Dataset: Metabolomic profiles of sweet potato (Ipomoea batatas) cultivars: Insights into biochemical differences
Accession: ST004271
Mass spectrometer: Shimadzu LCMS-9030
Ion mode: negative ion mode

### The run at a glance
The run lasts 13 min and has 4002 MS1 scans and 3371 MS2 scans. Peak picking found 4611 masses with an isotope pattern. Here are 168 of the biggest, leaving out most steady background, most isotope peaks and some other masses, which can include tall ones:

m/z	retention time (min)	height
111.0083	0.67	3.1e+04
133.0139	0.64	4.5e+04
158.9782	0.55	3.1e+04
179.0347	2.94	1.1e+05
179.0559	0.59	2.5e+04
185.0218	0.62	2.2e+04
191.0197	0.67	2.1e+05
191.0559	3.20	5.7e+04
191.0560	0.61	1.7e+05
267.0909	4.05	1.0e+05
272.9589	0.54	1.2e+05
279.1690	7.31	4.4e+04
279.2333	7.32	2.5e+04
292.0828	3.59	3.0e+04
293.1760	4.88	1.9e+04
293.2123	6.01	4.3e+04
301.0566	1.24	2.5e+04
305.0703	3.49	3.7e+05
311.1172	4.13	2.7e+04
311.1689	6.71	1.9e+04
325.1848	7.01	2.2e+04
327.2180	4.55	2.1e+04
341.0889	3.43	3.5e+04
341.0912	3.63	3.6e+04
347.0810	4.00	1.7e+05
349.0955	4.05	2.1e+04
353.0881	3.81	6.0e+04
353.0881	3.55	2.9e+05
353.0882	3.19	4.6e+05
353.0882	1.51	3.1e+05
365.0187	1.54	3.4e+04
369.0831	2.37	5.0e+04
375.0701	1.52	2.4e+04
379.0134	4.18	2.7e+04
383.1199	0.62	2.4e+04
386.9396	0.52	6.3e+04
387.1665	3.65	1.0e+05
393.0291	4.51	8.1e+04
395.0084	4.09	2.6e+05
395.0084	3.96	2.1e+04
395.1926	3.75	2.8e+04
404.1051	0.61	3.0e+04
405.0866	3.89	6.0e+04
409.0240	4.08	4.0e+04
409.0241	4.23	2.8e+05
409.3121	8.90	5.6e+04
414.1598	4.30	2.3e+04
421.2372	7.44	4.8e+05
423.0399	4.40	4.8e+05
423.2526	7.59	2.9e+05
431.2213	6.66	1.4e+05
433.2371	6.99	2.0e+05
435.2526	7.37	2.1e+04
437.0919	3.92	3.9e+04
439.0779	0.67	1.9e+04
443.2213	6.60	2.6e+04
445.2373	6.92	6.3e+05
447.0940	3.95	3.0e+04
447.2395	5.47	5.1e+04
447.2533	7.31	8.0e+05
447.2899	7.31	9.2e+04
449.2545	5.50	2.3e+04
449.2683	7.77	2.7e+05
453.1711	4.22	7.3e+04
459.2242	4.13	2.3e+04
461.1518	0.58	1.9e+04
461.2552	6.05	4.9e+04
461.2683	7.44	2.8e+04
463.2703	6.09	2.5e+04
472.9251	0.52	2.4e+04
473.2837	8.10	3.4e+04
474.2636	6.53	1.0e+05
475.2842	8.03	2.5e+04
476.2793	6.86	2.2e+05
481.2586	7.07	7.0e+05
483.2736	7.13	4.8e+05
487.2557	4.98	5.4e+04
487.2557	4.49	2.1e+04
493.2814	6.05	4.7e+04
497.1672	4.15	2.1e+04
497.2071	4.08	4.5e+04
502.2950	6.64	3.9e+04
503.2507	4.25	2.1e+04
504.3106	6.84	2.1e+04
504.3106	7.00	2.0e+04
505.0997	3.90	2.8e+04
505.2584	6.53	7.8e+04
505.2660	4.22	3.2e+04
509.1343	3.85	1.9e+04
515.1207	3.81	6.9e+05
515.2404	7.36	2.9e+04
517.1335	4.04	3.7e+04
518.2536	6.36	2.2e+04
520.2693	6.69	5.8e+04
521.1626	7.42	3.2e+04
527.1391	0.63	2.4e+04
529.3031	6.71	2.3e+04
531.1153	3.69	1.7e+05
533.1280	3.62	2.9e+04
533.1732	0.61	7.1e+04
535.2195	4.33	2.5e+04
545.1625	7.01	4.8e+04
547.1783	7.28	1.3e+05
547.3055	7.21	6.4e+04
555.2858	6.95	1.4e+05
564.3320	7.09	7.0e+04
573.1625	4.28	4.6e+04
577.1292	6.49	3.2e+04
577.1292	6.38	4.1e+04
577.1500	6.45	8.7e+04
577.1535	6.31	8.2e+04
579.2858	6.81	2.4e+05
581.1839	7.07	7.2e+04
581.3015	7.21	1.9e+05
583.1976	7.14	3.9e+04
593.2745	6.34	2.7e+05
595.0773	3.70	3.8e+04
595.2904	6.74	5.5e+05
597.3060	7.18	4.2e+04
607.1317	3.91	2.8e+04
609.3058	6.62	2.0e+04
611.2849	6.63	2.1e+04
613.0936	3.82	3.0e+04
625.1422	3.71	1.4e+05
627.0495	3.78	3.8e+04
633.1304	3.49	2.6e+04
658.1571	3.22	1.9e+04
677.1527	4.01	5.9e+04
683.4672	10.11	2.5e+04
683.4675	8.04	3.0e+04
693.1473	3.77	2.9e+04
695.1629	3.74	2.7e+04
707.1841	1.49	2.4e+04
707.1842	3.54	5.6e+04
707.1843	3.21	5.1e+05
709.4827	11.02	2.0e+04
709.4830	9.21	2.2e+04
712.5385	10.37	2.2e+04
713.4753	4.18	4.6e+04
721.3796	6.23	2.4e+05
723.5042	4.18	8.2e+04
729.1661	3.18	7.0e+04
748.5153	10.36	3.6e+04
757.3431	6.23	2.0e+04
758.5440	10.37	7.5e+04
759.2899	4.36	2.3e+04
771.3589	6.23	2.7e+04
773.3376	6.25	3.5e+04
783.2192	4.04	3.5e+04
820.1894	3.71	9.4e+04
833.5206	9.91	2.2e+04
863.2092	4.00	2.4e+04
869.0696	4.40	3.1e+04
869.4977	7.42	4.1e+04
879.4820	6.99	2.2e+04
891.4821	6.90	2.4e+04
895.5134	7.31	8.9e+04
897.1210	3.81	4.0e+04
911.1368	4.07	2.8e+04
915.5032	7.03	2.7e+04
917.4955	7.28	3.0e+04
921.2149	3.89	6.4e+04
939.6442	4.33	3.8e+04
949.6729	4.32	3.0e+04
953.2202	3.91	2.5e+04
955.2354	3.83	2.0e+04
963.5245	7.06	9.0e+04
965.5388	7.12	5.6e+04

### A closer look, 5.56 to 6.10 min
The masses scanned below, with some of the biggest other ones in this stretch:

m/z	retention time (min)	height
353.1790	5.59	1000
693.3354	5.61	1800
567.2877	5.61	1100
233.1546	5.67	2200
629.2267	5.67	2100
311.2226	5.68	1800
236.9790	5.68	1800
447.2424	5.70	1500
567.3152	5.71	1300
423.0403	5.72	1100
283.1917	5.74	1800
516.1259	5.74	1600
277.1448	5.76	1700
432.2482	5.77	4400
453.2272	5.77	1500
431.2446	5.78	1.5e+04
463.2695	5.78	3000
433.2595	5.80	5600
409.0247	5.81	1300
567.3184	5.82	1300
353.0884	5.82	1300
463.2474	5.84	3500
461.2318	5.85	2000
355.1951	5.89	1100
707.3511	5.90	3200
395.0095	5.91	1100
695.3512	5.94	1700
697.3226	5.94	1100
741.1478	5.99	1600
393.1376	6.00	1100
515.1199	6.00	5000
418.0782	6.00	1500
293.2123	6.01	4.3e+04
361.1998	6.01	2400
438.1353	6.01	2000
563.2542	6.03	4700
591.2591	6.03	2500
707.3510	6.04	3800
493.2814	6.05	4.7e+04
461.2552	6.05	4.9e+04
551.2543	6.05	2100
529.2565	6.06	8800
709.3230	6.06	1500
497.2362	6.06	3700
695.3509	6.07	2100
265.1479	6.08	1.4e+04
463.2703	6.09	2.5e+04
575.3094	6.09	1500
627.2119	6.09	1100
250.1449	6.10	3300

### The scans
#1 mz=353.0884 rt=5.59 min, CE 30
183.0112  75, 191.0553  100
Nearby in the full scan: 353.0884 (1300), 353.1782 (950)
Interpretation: Likely Chlorogenic Acid, O=C(C=Cc1ccc(O)c(O)c1)OC1CC(O)(C(=O)O)CC(O)C1O (C16H18O9, [M-H]-).
Possible structures for C16H18O9 [M-H]- (probability): 0.77 Chlorogenic Acid, O=C(C=Cc1ccc(O)c(O)c1)OC1CC(O)(C(=O)O)CC(O)C1O; 0.23 not listed

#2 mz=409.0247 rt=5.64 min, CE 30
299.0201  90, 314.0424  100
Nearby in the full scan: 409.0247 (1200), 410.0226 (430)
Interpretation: Ion C17H13O10S-, likely [M-H]- of C17H14O10S; structure open. Class: Flavonoids.

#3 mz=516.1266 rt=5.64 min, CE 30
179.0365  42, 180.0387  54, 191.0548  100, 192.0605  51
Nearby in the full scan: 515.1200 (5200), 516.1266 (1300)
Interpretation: Ion formula probably C25H23O12-. The selected precursor is its M+1 isotope peak.

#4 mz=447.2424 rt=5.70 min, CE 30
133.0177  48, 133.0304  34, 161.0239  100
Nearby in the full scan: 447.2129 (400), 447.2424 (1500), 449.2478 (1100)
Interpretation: Ion C25H35O7-, likely [M-H]- of C25H36O7; structure open. This scan alone may not settle the call.

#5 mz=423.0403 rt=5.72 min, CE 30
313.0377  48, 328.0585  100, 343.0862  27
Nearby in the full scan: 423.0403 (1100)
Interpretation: Ion C18H15O10S-, likely [M-H]- of C18H16O10S; structure open. Class: Flavonoids.
Possible structures for C18H16O10S [M-H]- (probability): 0.06 Mikanin 3-O-sulfate, COc1ccc(-c2oc3cc(OC)c(OC)c(O)c3c(=O)c2OS(=O)(=O)O)cc1; 0.04 Quercetin 7,3',4'-trimethyl ether 3-sulfate, COc1cc(O)c2c(=O)c(OS(=O)(=O)O)c(-c3ccc(OC)c(OC)c3)oc2c1; 0.04 COc1ccc(-c2oc3cc(OS(=O)(=O)O)c(OC)c(O)c3c(=O)c2OC)cc1 (in silico); 0.86 not listed

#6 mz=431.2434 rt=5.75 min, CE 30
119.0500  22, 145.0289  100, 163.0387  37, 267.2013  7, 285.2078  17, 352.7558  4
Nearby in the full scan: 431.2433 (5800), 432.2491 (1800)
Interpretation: Ion C25H35O6-, likely [M-H]- of C25H36O6; structure open.

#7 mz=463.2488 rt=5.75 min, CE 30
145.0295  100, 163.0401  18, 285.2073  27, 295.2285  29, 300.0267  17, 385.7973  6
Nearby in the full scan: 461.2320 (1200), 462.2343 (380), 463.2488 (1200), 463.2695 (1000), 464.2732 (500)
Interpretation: Tentative formulas, best first: C29H35O5- 0.58; C22H40O8P- 0.17. The first would be C29H36O5 as [M-H]-.

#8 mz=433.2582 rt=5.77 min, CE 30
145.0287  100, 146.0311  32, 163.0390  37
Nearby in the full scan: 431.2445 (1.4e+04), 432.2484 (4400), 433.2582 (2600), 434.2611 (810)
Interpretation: Ion C25H37O6-, likely [M-H]- of C25H38O6; structure open. This scan alone may not settle the call.
Possible structures for C25H38O6 [M-H]- (probability): 0.04 O=C(O)CCCCCCCC(O)CCCCCCCOC(=O)C=Cc1ccc(O)cc1 (in silico); 0.03 O=C(O)CCCCCCCCC(O)CCCCCCOC(=O)C=Cc1ccc(O)cc1 (in silico); 0.03 O=C(O)CCCCCCCCC(CCCCCCO)OC(=O)C=Cc1ccc(O)cc1 (in silico); 0.90 not listed

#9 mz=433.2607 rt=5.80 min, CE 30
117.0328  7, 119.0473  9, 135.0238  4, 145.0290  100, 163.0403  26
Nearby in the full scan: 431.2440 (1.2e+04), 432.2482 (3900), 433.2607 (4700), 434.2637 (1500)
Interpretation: Ion C25H37O6-, likely [M-H]- of C25H38O6; structure open.
Possible structures for C25H38O6 [M-H]- (probability): 0.04 O=C(O)CCCCCCCC(O)CCCCCCCOC(=O)C=Cc1ccc(O)cc1 (in silico); 0.04 O=C(O)CCCCCCCCC(O)CCCCCCOC(=O)C=Cc1ccc(O)cc1 (in silico); 0.03 O=C(O)CCCCCCCCC(CCCCCCO)OC(=O)C=Cc1ccc(O)cc1 (in silico); 0.89 not listed

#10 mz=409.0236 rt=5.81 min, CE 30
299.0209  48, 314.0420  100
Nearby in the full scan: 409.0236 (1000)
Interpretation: Ion C17H13O10S-, likely [M-H]- of C17H14O10S; structure open. Class: Flavonoids.

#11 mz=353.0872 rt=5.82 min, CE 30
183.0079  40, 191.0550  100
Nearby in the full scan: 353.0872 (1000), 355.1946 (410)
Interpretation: Likely Chlorogenic Acid, O=C(C=Cc1ccc(O)c(O)c1)OC1CC(O)(C(=O)O)CC(O)C1O (C16H18O9, [M-H]-). This scan alone may not settle the call.
Possible structures for C16H18O9 [M-H]- (probability): 0.73 Chlorogenic Acid, O=C(C=Cc1ccc(O)c(O)c1)OC1CC(O)(C(=O)O)CC(O)C1O; 0.06 Cryptochlorogenic acid, O=C(C=Cc1ccc(O)c(O)c1)OC1C(O)CC(O)(C(=O)O)CC1O; 0.03 1-Caffeoylquinic acid, O=C(C=Cc1ccc(O)c(O)c1)OC1(C(=O)O)CC(O)C(O)C(O)C1; 0.18 not listed

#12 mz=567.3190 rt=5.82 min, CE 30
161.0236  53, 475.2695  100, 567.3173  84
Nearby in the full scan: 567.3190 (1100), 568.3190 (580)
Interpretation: Composition C30H47O10-; not identified further. This scan alone may not settle the call.

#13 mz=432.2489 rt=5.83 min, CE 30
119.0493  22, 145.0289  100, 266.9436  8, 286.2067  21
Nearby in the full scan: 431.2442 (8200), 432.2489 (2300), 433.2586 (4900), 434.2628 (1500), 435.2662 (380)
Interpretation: Composition C25H35O6-; not identified further. The selected precursor is its M+1 isotope peak.

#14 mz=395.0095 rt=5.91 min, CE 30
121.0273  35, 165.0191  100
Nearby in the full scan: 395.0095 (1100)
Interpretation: Ion C16H11O10S-, likely [M-H]- of C16H12O10S; structure open. Class: Flavonoids. This scan alone may not settle the call.
Possible structures for C16H12O10S [M-H]- (probability): 0.10 COc1cc(O)c2c(=O)c(O)c(-c3ccc(O)c(OS(=O)(=O)O)c3)oc2c1 (in silico); 0.06 Rhamnetin 3-O-sulfate, COc1cc(O)c2c(=O)c(OS(=O)(=O)O)c(-c3ccc(O)c(O)c3)oc2c1; 0.04 COc1cc(O)c2c(=O)c(O)c(-c3ccc(OS(=O)(=O)O)c(O)c3)oc2c1 (in silico); 0.80 not listed

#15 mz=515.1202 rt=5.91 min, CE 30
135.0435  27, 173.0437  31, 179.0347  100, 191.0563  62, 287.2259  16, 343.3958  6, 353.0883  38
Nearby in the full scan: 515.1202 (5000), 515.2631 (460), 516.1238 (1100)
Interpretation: [M-H]- of C25H24O12; best candidate, uncertain: 3,4-di-O-caffeoylquinic acid, O=C(C=Cc1ccc(O)c(O)c1)OC1CC(O)(C(=O)O)CC(O)C1OC(=O)C=Cc1ccc(O)c(O)c1. Class: Organooxygen compounds.
Possible structures for C25H24O12 [M-H]- (probability): 0.70 3,4-di-O-caffeoylquinic acid, O=C(C=Cc1ccc(O)c(O)c1)OC1CC(O)(C(=O)O)CC(O)C1OC(=O)C=Cc1ccc(O)c(O)c1; 0.05 Isochlorogenic acid A, O=C(C=Cc1ccc(O)c(O)c1)OC1CC(O)(C(=O)O)CC(OC(=O)C=Cc2ccc(O)c(O)c2)C1O; 0.25 not listed

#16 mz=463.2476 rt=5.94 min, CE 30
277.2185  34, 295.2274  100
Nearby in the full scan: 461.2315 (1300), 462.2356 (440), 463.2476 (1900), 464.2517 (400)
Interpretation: Ion formula probably C22H37O10-. The selected precursor is its M+2 isotope peak.

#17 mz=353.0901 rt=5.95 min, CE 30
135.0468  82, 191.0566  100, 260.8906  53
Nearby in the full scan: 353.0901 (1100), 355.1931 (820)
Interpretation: Composition C16H17O9-; not identified further. This scan alone may not settle the call. Some main peaks are unassigned, so the spectrum may be mixed.

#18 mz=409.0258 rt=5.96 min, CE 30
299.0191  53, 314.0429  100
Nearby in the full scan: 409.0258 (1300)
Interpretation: Ion C17H13O10S-, likely [M-H]- of C17H14O10S; structure open. Class: Flavonoids.

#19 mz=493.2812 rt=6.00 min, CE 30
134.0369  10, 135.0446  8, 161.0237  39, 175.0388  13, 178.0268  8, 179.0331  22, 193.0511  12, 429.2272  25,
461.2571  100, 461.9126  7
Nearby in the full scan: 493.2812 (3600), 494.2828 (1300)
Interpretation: Ion C27H41O8-, likely [M-H]- of C27H42O8; structure open.

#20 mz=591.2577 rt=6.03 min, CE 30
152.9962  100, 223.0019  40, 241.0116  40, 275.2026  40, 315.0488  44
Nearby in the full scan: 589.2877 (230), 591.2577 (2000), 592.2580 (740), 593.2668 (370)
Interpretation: Level 3: LPI 18:4 | C27H45O12P | [M-H]-.

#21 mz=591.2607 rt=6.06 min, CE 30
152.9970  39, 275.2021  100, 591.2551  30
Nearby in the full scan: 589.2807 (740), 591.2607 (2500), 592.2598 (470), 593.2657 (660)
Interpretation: Probably LPI 18:4, C27H45O12P, as [M-H]-. This scan alone may not settle the call.

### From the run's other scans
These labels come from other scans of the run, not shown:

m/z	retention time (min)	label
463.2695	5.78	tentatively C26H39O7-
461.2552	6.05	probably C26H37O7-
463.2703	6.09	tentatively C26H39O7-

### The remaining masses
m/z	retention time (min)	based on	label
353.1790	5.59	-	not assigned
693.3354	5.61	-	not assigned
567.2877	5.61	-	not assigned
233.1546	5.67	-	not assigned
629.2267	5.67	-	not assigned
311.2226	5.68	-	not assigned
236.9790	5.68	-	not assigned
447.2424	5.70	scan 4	probably C25H36O7 [M-H]-
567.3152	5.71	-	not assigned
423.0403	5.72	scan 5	probably C18H16O10S [M-H]-
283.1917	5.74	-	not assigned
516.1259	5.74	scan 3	perhaps an isotope peak of C25H23O12-
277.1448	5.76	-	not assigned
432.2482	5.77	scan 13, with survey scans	probably an isotope peak of 431.2446
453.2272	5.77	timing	probably [M+Na-2H]- of the molecule that gives 431.2446 (C25H36O6)
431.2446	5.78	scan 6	probably C25H36O6 [M-H]-
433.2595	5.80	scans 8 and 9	probably C25H38O6 [M-H]-
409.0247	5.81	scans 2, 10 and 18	probably C17H14O10S [M-H]-
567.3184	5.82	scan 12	probably C30H47O10-
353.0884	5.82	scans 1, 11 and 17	likely Chlorogenic Acid, C16H18O9 [M-H]-
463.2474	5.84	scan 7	not assigned
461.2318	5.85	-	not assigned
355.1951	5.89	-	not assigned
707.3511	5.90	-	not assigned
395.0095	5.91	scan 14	probably C16H12O10S [M-H]-
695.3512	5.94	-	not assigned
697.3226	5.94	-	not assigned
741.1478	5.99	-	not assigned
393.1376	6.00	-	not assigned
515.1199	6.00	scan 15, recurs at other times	tentatively 3,4-di-O-caffeoylquinic acid, C25H24O12 [M-H]- (perhaps background, or a peak's tail)
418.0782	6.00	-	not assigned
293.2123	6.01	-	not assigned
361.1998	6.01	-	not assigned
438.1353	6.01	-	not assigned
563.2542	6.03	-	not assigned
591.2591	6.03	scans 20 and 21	LPI 18:4, C27H45O12P [M-H]-
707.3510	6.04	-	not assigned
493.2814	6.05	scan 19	probably C27H42O8 [M-H]-
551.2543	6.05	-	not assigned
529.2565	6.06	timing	probably [M+Cl]- of the molecule that gives 493.2814 (C27H42O8)
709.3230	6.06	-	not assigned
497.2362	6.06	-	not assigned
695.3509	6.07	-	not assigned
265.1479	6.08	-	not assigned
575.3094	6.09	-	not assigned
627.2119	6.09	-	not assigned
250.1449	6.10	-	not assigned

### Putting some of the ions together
- At 5.78 min, 2 masses probably come from one molecule, C25H36O6: 431.2446 [M-H]- and 453.2272 [M+Na-2H]-.
- At 6.05 min, 2 masses probably come from one molecule, C27H42O8: 493.2814 [M-H]- and 529.2565 [M+Cl]-.